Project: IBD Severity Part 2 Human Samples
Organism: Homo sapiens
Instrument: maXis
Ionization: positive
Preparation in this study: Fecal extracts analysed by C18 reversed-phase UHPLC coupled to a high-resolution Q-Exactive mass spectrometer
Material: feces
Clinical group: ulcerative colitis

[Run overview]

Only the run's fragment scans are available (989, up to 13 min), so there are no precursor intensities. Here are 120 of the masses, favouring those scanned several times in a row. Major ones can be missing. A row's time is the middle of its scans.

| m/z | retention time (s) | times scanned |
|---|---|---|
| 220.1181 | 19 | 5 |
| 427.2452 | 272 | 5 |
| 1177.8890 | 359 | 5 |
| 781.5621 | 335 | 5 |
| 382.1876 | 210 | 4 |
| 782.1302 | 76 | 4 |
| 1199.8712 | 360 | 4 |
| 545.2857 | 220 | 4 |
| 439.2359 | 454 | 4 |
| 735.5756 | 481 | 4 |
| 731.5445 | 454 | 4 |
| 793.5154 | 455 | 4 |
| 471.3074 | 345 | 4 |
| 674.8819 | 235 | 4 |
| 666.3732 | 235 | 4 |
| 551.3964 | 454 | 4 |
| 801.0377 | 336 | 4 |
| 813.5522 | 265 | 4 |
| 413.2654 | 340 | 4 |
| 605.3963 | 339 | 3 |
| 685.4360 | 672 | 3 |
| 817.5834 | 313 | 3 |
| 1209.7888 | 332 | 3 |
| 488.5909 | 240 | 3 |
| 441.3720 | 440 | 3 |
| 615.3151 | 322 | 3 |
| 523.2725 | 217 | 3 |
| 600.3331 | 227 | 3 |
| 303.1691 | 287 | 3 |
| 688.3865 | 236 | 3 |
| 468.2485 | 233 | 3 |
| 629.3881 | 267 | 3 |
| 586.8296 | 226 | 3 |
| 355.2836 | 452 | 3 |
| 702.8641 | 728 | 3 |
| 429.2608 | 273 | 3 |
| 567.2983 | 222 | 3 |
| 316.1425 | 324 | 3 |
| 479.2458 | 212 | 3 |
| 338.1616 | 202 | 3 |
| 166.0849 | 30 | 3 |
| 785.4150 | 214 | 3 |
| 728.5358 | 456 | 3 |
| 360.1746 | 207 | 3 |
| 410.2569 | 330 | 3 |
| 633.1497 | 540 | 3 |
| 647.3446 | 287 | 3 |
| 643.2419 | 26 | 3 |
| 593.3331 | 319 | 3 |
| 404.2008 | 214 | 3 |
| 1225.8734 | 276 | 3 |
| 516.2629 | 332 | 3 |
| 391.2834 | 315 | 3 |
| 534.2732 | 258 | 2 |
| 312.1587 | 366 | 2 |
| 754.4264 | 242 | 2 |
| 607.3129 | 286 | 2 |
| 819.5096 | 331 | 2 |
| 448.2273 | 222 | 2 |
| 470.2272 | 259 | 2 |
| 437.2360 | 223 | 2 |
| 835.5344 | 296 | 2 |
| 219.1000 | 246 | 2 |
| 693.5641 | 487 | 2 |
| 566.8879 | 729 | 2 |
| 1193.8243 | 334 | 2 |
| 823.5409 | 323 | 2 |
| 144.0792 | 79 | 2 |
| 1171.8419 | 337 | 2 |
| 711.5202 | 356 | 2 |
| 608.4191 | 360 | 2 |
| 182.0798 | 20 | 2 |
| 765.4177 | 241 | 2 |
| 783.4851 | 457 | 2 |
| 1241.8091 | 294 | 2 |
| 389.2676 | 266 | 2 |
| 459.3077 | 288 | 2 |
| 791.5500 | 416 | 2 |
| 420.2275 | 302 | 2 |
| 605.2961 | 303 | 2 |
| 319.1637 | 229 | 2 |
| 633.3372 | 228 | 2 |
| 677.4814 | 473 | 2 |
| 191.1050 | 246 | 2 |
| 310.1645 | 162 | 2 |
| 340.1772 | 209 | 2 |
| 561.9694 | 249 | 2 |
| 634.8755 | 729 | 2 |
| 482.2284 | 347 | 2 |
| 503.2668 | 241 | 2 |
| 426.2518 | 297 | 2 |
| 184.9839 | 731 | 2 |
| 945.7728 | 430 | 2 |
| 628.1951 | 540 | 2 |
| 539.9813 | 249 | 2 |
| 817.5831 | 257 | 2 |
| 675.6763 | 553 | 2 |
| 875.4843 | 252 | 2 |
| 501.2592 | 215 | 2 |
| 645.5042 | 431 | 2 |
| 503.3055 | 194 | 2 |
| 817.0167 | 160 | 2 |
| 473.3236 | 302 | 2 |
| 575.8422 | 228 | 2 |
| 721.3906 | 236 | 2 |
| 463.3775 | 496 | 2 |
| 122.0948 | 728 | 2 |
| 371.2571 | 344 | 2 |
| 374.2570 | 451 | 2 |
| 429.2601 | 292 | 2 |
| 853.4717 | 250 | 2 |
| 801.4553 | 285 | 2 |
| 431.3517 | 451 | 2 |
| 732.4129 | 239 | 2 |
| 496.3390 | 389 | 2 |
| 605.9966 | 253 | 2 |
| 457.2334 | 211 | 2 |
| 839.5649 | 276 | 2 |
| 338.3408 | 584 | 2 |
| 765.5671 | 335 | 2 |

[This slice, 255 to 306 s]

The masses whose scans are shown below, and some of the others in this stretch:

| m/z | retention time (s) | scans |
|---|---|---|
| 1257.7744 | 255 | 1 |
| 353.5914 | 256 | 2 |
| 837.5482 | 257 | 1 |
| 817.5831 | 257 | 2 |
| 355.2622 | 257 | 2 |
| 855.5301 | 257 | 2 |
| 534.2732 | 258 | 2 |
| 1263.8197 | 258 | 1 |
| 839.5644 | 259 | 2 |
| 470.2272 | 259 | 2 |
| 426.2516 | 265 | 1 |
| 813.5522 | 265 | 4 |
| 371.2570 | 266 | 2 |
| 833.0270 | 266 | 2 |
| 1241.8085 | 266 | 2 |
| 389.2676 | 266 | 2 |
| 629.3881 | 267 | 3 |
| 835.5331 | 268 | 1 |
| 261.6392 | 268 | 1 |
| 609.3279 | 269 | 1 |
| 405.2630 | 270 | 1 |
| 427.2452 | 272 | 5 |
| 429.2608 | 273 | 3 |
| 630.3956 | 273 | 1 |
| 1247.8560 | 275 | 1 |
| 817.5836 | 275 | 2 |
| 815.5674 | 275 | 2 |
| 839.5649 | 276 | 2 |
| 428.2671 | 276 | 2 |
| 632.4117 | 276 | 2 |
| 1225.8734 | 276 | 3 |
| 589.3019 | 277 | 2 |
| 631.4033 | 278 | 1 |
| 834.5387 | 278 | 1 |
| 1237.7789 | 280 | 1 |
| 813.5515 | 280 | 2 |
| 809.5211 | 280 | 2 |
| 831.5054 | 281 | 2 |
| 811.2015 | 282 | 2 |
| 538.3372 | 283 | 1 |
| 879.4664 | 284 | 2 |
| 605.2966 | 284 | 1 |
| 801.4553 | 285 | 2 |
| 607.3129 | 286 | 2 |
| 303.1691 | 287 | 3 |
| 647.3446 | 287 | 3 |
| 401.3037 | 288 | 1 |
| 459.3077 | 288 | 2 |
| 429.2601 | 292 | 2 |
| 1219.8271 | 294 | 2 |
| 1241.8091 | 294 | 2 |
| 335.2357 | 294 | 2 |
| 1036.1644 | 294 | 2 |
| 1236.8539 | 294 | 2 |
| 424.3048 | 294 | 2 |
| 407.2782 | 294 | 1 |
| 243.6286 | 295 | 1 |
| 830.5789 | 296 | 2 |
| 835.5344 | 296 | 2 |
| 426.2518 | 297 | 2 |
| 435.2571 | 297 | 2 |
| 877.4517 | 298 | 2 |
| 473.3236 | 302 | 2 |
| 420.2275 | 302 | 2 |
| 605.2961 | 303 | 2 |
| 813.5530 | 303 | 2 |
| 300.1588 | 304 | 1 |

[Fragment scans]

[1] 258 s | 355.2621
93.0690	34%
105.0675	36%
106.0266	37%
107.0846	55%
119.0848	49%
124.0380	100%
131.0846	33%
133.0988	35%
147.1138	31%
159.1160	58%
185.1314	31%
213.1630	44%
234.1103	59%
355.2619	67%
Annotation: Composition C24H35O2+; not identified further. Estimated probability 1.00.
Assigned peaks: m/z 355.2619 C24H35O2+ precursor; m/z 213.1630 C16H21+ loss of C8H14O2; m/z 185.1314 C14H17+ loss of C10H18O2; m/z 159.1160 C12H15+ loss of C12H20O2; m/z 133.0988 C10H13+; m/z 131.0846 C10H11+; m/z 119.0848 C9H11+; m/z 107.0846 C8H11+; m/z 105.0675 C8H9+; m/z 93.0690 C7H9+

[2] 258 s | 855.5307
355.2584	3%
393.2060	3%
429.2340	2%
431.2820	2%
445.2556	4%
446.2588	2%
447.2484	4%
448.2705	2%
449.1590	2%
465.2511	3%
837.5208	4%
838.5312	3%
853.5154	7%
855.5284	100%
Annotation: Ion formula probably C48H80KO10+. This ion alone may not settle the call. Estimated probability 0.70.
Assigned peaks: m/z 855.5284 C48H80KO10+ precursor; m/z 837.5208 C48H78KO9+ loss of H2O; m/z 429.2340 C24H38KO4+

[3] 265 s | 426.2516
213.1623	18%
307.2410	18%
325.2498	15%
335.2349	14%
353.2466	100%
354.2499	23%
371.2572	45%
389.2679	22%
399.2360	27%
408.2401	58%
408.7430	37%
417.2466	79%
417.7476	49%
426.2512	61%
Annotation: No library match. Formula: undetermined. Neutral losses: H2O to 408.2401, HCN to 399.2360.

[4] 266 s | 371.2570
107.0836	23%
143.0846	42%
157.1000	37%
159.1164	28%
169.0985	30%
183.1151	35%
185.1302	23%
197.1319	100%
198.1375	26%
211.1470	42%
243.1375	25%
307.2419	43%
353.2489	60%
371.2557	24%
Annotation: C24H35O3+; most likely C24H38O5 as [M+H-2H2O]+. No structure assigned. Estimated probability 0.84.
Assigned peaks: m/z 371.2557 C24H35O3+ precursor; m/z 307.2419 C23H31+ loss of CH2O2 + H2O; m/z 243.1375 C16H19O2+ loss of C8H16O; m/z 211.1470 C16H19+ loss of C8H16O3; m/z 197.1319 C15H17+ loss of C9H18O3; m/z 185.1302 C14H17+ loss of C10H18O3; m/z 183.1151 C14H15+ loss of C10H20O3; m/z 169.0985 C13H13+; m/z 159.1164 C12H15+; m/z 157.1000 C12H13+; m/z 143.0846 C11H11+; m/z 107.0836 C8H11+
Structure candidates for C24H38O5 [M+H-2H2O]+, most likely first: 3-alpha-7-beta-12-keto, CC(CCC(=O)O)C1CCC2C3C(O)CC4CC(O)CCC4(C)C3CC(=O)C12C: 0.43; CC(CCC(=O)O)C1CC(O)C2=C3CCC4CC(O)CCC4(C)C3CC(O)C21C: 0.03; not listed: 0.54

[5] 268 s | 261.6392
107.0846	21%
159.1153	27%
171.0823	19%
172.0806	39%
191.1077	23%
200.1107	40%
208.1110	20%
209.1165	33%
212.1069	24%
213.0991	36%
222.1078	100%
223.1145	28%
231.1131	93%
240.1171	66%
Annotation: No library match. Formula: undetermined.

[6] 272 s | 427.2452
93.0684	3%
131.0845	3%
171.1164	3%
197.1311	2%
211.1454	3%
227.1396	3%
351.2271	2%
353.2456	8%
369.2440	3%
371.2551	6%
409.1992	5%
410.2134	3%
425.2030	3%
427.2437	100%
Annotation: Ion formula probably C24H36NaO5+. Estimated probability 0.54.
Assigned peaks: m/z 427.2437 C24H36NaO5+ precursor; m/z 353.2456 C24H33O2+; m/z 197.1311 C15H17+; m/z 171.1164 C13H15+; m/z 131.0845 C10H11+; m/z 93.0684 C7H9+

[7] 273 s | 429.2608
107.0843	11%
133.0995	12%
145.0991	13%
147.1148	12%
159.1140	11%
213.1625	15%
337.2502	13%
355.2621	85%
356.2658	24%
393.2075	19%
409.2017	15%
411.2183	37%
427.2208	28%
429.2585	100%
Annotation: C24H38NaO5+; most likely C24H38O5 as [M+Na]+. No structure assigned. This scan alone may not settle the call. Estimated probability 0.75.
Assigned peaks: m/z 429.2585 C24H38NaO5+ precursor; m/z 355.2621 C24H35O2+; m/z 213.1625 C16H21+; m/z 147.1148 C11H15+; m/z 145.0991 C11H13+; m/z 133.0995 C10H13+; m/z 107.0843 C8H11+
Structure candidates for C24H38O5 [M+Na]+, most likely first: 3beta,7alpha,12alpha-Trihydroxychol-5-en-24-oic Acid, CC(CCC(=O)O)C1CCC2C3C(O)C=C4CC(O)CCC4(C)C3CC(O)C12C: 0.25; not listed: 0.75

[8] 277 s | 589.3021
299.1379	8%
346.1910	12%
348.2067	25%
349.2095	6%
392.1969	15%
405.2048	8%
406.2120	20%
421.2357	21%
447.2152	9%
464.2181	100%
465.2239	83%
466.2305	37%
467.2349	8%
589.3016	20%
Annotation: C33H41N4O6+; most likely C33H40N4O6 as [M+H]+. No structure assigned. Estimated probability 0.87. Likely class: Tetrapyrroles and derivatives.
Assigned peaks: m/z 589.3016 C33H41N4O6+ precursor; m/z 465.2239 C28H33O6+ loss of C5H8N4; m/z 346.1910 C22H24N3O+
Structure candidates for C33H40N4O6 [M+H]+, most likely first: CC=C1C(=CC2=NC(=Cc3[nH]c(CC4NC(=O)C(CC)=C4C)c(C)c3CCC(=O)O)C(CCC(=O)O)=C2C)NC(=O)C1C (in silico): 0.13; not listed: 0.87

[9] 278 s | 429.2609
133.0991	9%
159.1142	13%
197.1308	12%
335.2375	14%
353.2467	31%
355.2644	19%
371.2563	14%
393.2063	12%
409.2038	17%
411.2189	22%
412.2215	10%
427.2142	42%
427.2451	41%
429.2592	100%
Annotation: Ion formula probably C24H38NaO5+.

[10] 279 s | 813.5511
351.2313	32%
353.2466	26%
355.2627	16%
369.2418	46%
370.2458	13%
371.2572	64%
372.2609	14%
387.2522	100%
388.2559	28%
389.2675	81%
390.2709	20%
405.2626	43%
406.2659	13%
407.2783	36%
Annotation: Ion formula probably C48H77O10+. Estimated probability 0.71.
Assigned peaks: m/z 407.2783 C24H39O5+; m/z 405.2626 C24H37O5+; m/z 389.2675 C24H37O4+; m/z 387.2522 C24H35O4+; m/z 371.2572 C24H35O3+; m/z 355.2627 C24H35O2+; m/z 353.2466 C24H33O2+; m/z 351.2313 C24H31O2+

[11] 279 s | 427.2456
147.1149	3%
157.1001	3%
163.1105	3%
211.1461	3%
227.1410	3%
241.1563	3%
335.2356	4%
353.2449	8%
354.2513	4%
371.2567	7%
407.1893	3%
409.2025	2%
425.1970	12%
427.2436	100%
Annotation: C24H36NaO5+; most likely C24H36O5 as [M+Na]+. No structure assigned. This ion alone may not settle the call. Estimated probability 0.76.
Assigned peaks: m/z 427.2436 C24H36NaO5+ precursor; m/z 335.2356 C24H31O+; m/z 227.1410 C16H19O+; m/z 211.1461 C16H19+; m/z 163.1105 C11H15O+; m/z 157.1001 C12H13+; m/z 147.1149 C11H15+

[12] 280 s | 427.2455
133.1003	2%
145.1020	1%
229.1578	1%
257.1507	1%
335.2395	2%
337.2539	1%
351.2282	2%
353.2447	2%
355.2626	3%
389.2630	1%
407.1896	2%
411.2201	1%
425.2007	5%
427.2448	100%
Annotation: Composition C24H36NaO5+; not identified further. This ion alone may not settle the call.

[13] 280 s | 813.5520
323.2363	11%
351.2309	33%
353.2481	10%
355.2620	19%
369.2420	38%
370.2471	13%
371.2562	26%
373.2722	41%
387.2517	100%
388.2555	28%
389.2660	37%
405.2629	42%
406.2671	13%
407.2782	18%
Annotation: Ion formula probably C48H77O10+. This scan alone may not settle the call. Estimated probability 0.70.
Assigned peaks: m/z 407.2782 C24H39O5+; m/z 405.2629 C24H37O5+; m/z 389.2660 C24H37O4+; m/z 387.2517 C24H35O4+; m/z 373.2722 C24H37O3+; m/z 371.2562 C24H35O3+; m/z 355.2620 C24H35O2+; m/z 353.2481 C17H37O7+; m/z 351.2309 C24H31O2+; m/z 323.2363 C23H31O+

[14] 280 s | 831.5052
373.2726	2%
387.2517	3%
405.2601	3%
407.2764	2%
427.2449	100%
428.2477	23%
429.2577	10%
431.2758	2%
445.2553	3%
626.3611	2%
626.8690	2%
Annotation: [2M+Na]+ of 3a-7,12-diketo-cholanic-acid (C24H36O5); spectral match. CC(CCC(=O)O)C1CCC2C3C(=O)CC4CC(O)CCC4(C)C3CC(=O)C12C.
Assigned peaks: m/z 387.2517 C24H35O4+

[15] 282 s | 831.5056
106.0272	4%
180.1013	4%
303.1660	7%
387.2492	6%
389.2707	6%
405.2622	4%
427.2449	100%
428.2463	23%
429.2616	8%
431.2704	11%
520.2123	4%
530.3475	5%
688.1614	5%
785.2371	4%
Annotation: Ion formula probably C48H72NaO10+. This ion alone may not settle the call. Estimated probability 0.57.
Assigned peaks: m/z 429.2616 C26H37O5+; m/z 405.2622 C24H37O5+

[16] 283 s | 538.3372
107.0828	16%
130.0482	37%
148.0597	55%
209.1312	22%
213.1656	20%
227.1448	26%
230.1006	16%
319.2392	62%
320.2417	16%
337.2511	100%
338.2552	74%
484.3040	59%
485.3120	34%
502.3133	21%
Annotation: Level 3: C29H47NO8 | [M+H]+ | Glu-CA or isomer | CC(CCC(=O)NC(CCC(=O)O)C(=O)O)C1CCC2C3C(O)CC4CC(O)CCC4(C)C3CC(O)C12C.
Assigned peaks: m/z 502.3133 C29H44NO6+ loss of 2 H2O; m/z 484.3040 C29H42NO5+ loss of 3 H2O; m/z 230.1006 C10H16NO5+; m/z 209.1312 C16H17+; m/z 148.0597 C5H10NO4+; m/z 130.0482 C5H8NO3+

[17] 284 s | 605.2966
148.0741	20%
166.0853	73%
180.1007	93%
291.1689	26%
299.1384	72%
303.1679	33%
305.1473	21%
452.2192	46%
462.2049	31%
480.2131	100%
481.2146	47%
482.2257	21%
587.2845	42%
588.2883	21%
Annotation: C33H41N4O7+; most likely C33H40N4O7 as [M+H]+. No structure assigned. Estimated probability 0.93.
Assigned peaks: m/z 587.2845 C33H39N4O6+ loss of H2O; m/z 462.2049 C31H28NO3+; m/z 452.2192 C30H30NO3+ loss of C3H11N3O4; m/z 305.1473 C16H21N2O4+; m/z 303.1679 C17H23N2O3+; m/z 291.1689 C16H23N2O3+; m/z 180.1007 C10H14NO2+; m/z 166.0853 C9H12NO2+; m/z 148.0741 C9H10NO+

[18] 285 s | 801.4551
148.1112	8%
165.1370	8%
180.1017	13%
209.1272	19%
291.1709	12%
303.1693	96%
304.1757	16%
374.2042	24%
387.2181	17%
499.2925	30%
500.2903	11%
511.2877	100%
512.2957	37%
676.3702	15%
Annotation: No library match. Formula: undetermined. Low-mass fragments fit 165.1370 C10H17N2+, 148.1112 C10H14N+.

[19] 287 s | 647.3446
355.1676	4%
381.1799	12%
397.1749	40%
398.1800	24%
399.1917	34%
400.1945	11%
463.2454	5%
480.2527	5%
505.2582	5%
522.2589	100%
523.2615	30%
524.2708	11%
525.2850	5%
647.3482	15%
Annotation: Ion formula probably C36H47N4O7+. Estimated probability 0.59.
Assigned peaks: m/z 525.2850 C32H37N4O3+ loss of C4H10O4; m/z 463.2454 C29H35O5+ loss of C7H12N4O2; m/z 399.1917 C27H27O3+; m/z 355.1676 C25H23O2+

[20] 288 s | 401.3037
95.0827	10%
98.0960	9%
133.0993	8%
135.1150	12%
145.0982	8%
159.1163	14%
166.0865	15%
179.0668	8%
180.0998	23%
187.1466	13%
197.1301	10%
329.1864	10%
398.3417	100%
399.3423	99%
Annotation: Ion formula probably C26H41O3+. Much of the strong signal is not assigned to this ion.

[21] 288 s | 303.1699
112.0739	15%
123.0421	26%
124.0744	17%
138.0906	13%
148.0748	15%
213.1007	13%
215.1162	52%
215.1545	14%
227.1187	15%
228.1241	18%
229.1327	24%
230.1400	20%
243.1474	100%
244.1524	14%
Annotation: [M+H]+ of C17H22N2O3; a weak lead is CCC1=C(C)C(=O)NC1=Cc1[nH]c(C)c(CCC(=O)O)c1C or something close to it. Estimated probability 0.51.
Assigned peaks: m/z 243.1474 C15H19N2O+ loss of C2H4O2; m/z 229.1327 C14H17N2O+ loss of C3H6O2; m/z 215.1162 C13H15N2O+ loss of C4H8O2; m/z 213.1007 C13H13N2O+ loss of C4H10O2; m/z 148.0748 C9H10NO+ loss of C8H13NO2; m/z 138.0906 C8H12NO+ loss of C9H11NO2; m/z 124.0744 C7H10NO+ loss of C10H13NO2; m/z 123.0421 C7H7O2+ loss of C10H16N2O; m/z 112.0739 C6H10NO+ loss of C11H13NO2
Structure candidates for C17H22N2O3 [M+H]+, most likely first: CCC1=C(C)C(=O)NC1=Cc1[nH]c(C)c(CCC(=O)O)c1C: 0.20; CCC1=C(CC)C(=Cc2[nH]cc(CCC(=O)O)c2C)NC1=O: 0.04; CCC1=C(C)C(=O)NC1=Cc1cc(C)c(CCCC(=O)O)[nH]1: 0.03; not listed: 0.73

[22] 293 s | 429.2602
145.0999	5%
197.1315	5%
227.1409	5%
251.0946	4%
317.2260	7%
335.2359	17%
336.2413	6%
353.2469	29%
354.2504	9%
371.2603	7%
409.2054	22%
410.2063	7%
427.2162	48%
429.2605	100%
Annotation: Composition C24H38NaO5+; not identified further.

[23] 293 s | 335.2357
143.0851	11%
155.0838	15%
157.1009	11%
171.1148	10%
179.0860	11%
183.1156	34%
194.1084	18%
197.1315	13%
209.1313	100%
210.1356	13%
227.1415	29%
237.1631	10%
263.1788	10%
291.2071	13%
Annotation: Composition C24H31O+; not identified further. Estimated probability 0.90.
Assigned peaks: m/z 291.2071 C22H27+ loss of C2H4O; m/z 263.1788 C20H23+ loss of C4H8O; m/z 237.1631 C18H21+ loss of C6H10O; m/z 227.1415 C16H19O+ loss of C8H12; m/z 209.1313 C16H17+ loss of C8H14O; m/z 197.1315 C15H17+ loss of C9H14O; m/z 183.1156 C14H15+ loss of C10H16O; m/z 171.1148 C13H15+ loss of C11H16O; m/z 157.1009 C12H13+ loss of C12H18O; m/z 155.0838 C12H11+ loss of C12H20O; m/z 143.0851 C11H11+ loss of C13H20O

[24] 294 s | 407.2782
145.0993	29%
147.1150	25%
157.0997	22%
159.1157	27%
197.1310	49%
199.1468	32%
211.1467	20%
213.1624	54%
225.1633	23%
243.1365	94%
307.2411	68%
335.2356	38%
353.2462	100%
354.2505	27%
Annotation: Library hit: 3-alpha-7-beta-12-keto; C24H38O5; [M+H]+; CC(CCC(=O)O)C1CCC2C3C(O)CC4CC(O)CCC4(C)C3CC(=O)C12C.
Assigned peaks: m/z 353.2462 C24H33O2+ loss of 3 H2O; m/z 335.2356 C24H31O+; m/z 307.2411 C23H31+; m/z 213.1624 C16H21+ loss of C8H18O5; m/z 211.1467 C16H19+; m/z 199.1468 C15H19+; m/z 197.1310 C15H17+; m/z 159.1157 C12H15+; m/z 157.0997 C12H13+; m/z 147.1150 C11H15+; m/z 145.0993 C11H13+

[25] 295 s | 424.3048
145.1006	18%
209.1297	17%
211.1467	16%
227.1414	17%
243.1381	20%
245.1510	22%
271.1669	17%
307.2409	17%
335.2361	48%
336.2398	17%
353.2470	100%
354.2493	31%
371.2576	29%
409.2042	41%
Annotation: Appears at about the same time as scan 24, and together they fit one molecule, C24H38O5, as [M+H]+ there and [M+NH4]+ here. Without that clue: [M+NH4]+ of C24H38O5; best candidate, uncertain: 7-Ketodeoxycholic acid, CC(CCC(=O)O)C1CCC2C3C(=O)CC4CC(O)CCC4(C)C3CC(O)C12C. Estimated probability 0.63.
Assigned peaks: m/z 371.2576 C24H35O3+ loss of 2 H2O + NH3; m/z 353.2470 C24H33O2+; m/z 335.2361 C24H31O+; m/z 307.2409 C23H31+; m/z 227.1414 C16H19O+; m/z 211.1467 C16H19+; m/z 209.1297 C16H17+; m/z 145.1006 C11H13+
Structure candidates for C24H38O5 [M+NH4]+, most likely first: 7-Ketodeoxycholic acid, CC(CCC(=O)O)C1CCC2C3C(=O)CC4CC(O)CCC4(C)C3CC(O)C12C: 0.63; not listed: 0.37

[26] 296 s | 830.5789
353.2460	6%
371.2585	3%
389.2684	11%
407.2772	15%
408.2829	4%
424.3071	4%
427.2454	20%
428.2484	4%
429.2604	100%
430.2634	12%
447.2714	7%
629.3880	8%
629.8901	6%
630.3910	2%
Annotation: Ion formula probably C48H80NO10+. This ion alone may not settle the call. Estimated probability 0.66.
Assigned peaks: m/z 447.2714 C26H39O6+; m/z 429.2604 C26H37O5+; m/z 427.2454 C26H35O5+; m/z 407.2772 C24H39O5+; m/z 353.2460 C24H33O2+

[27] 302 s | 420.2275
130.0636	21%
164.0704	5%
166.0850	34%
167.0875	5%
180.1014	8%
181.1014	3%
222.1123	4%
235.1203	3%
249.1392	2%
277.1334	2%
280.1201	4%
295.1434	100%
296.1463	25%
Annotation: Ion formula probably C25H30N3O3+. Estimated probability 0.61.
Assigned peaks: m/z 222.1123 C12H16NO3+ loss of C13H14N2; m/z 180.1014 C10H14NO2+; m/z 166.0850 C9H12NO2+; m/z 164.0704 C9H10NO2+; m/z 130.0636 C9H8N+

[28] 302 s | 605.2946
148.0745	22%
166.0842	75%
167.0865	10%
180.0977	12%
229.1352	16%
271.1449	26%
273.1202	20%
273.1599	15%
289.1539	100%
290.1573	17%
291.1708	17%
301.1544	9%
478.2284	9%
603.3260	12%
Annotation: C33H41N4O7+; most likely C33H40N4O7 as [M+H]+. No structure assigned. Estimated probability 0.70.
Assigned peaks: m/z 478.2284 C27H32N3O5+ loss of C6H9NO2; m/z 291.1708 C21H23O+; m/z 273.1599 C21H21+; m/z 273.1202 C15H17N2O3+; m/z 271.1449 C21H19+; m/z 166.0842 C9H12NO2+; m/z 148.0745 C9H10NO+

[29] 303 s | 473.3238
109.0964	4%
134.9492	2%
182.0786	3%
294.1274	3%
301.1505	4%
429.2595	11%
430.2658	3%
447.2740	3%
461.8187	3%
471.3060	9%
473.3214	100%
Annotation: Ion formula probably C29H45O5+. This ion alone may not settle the call.

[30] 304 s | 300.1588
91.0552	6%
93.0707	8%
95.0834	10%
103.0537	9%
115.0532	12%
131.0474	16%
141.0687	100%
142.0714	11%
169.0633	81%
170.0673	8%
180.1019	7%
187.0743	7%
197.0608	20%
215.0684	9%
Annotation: Composition C18H22NO3+; not identified further. Estimated probability 1.00.
Assigned peaks: m/z 215.0684 C13H11O3+ loss of C5H11N; m/z 187.0743 C12H11O2+ loss of C6H11NO; m/z 180.1019 C10H14NO2+ loss of C8H8O; m/z 169.0633 C12H9O+ loss of C6H13NO2; m/z 141.0687 C11H9+ loss of C7H13NO3; m/z 131.0474 C9H7O+ loss of C9H15NO2; m/z 115.0532 C9H7+ loss of C9H15NO3; m/z 103.0537 C8H7+ loss of C10H15NO3; m/z 95.0834 C7H11+

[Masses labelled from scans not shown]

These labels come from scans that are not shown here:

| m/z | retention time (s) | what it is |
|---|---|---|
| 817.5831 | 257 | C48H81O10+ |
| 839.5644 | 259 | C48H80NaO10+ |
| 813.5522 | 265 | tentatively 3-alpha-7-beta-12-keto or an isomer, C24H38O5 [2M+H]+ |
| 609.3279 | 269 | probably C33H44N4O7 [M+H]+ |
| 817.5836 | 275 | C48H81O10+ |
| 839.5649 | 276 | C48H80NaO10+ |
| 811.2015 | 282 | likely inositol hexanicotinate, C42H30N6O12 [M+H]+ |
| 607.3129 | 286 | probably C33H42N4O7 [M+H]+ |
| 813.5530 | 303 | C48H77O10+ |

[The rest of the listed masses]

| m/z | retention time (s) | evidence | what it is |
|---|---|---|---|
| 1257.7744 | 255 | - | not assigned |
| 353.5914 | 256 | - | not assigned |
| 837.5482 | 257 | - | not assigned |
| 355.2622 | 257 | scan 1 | C24H35O2+ |
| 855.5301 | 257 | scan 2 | tentatively C48H80KO10+ |
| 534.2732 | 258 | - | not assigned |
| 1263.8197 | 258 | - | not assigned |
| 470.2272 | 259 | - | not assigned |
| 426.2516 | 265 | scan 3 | not assigned |
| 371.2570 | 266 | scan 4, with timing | probably [M+H-2H2O]+ of the molecule that gives 813.5522 (tentatively 3-alpha-7-beta-12-keto or an isomer) |
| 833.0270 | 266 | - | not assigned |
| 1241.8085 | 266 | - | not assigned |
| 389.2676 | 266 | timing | probably [M+H-H2O]+ of the molecule that gives 813.5522 (tentatively 3-alpha-7-beta-12-keto or an isomer) |
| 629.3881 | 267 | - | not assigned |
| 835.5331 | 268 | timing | probably [2M+Na]+ of the molecule that gives 813.5522 (tentatively 3-alpha-7-beta-12-keto or an isomer) |
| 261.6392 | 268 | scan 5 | not assigned |
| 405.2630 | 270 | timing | probably [M+H]+ of the molecule that gives 427.2452 (C24H36O5) |
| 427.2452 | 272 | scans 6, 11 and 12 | probably C24H36O5 [M+Na]+ |
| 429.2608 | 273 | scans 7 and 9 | probably C24H38O5 [M+Na]+ |
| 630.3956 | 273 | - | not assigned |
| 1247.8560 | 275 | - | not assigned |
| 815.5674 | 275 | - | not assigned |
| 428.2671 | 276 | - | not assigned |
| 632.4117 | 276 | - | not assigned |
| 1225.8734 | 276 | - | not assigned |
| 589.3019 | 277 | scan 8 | probably C33H40N4O6 [M+H]+ |
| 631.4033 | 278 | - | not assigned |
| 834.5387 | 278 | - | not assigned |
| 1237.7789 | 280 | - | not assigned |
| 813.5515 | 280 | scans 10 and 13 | tentatively C48H77O10+ |
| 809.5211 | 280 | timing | probably [2M+H]+ of the molecule that gives 831.5054 (putatively 3a-7,12-diketo-cholanic-acid) |
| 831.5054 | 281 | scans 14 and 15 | putatively 3a-7,12-diketo-cholanic-acid, C24H36O5 [2M+Na]+ |
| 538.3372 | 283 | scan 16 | tentatively Glu-CA or an isomer, C29H47NO8 [M+H]+ |
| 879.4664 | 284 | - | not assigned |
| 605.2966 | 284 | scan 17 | probably C33H40N4O7 [M+H]+ |
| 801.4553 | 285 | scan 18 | not assigned |
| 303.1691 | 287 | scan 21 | tentatively CCC1=C(C)C(=O)NC1=Cc1[nH]c(C)c(CCC(=O)O)c1C or an isomer, C17H22N2O3 [M+H]+ |
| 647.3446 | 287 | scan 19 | tentatively C36H47N4O7+ |
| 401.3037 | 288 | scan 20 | tentatively C26H41O3+ (the spectrum may be mixed) |
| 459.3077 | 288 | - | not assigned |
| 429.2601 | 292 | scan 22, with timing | probably [M+Na]+ of the molecule that gives 407.2782 (putatively 3-alpha-7-beta-12-keto) |
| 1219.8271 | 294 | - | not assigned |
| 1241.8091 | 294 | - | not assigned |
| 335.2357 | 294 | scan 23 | C24H31O+ |
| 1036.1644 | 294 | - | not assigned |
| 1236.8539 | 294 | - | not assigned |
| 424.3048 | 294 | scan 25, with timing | tentatively 7-Ketodeoxycholic acid, C24H38O5 [M+NH4]+, though it may just be [M+NH4]+ of the molecule that gives 407.2782 (putatively 3-alpha-7-beta-12-keto) |
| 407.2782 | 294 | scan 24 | putatively 3-alpha-7-beta-12-keto, C24H38O5 [M+H]+ |
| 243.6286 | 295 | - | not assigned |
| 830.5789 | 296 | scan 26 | tentatively C48H80NO10+ |
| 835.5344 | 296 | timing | probably [2M+Na]+ of the molecule that gives 407.2782 (putatively 3-alpha-7-beta-12-keto) |
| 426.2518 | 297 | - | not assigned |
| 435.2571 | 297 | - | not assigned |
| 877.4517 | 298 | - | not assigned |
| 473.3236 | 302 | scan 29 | tentatively C29H45O5+ |
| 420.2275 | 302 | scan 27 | tentatively C25H30N3O3+ |
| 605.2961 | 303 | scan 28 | probably C33H40N4O7 [M+H]+ |
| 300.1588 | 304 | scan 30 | C18H22NO3+ |

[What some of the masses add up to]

- At 265 s, 4 masses probably come from one molecule, tentatively 3-alpha-7-beta-12-keto or an isomer (C24H38O5): 813.5522 [2M+H]+, 389.2676 [M+H-H2O]+, 371.2570 [M+H-2H2O]+ and 835.5331 [2M+Na]+.
- At 272 s, 2 masses probably come from one molecule, C24H36O5: 427.2452 [M+Na]+ and 405.2630 [M+H]+.
- At 281 s, 2 masses probably come from one molecule, putatively 3a-7,12-diketo-cholanic-acid (C24H36O5): 831.5054 [2M+Na]+ and 809.5211 [2M+H]+.
- At 294 s, 3 masses probably come from one molecule, putatively 3-alpha-7-beta-12-keto (C24H38O5): 407.2782 [M+H]+, 429.2601 [M+Na]+ and 835.5344 [2M+Na]+.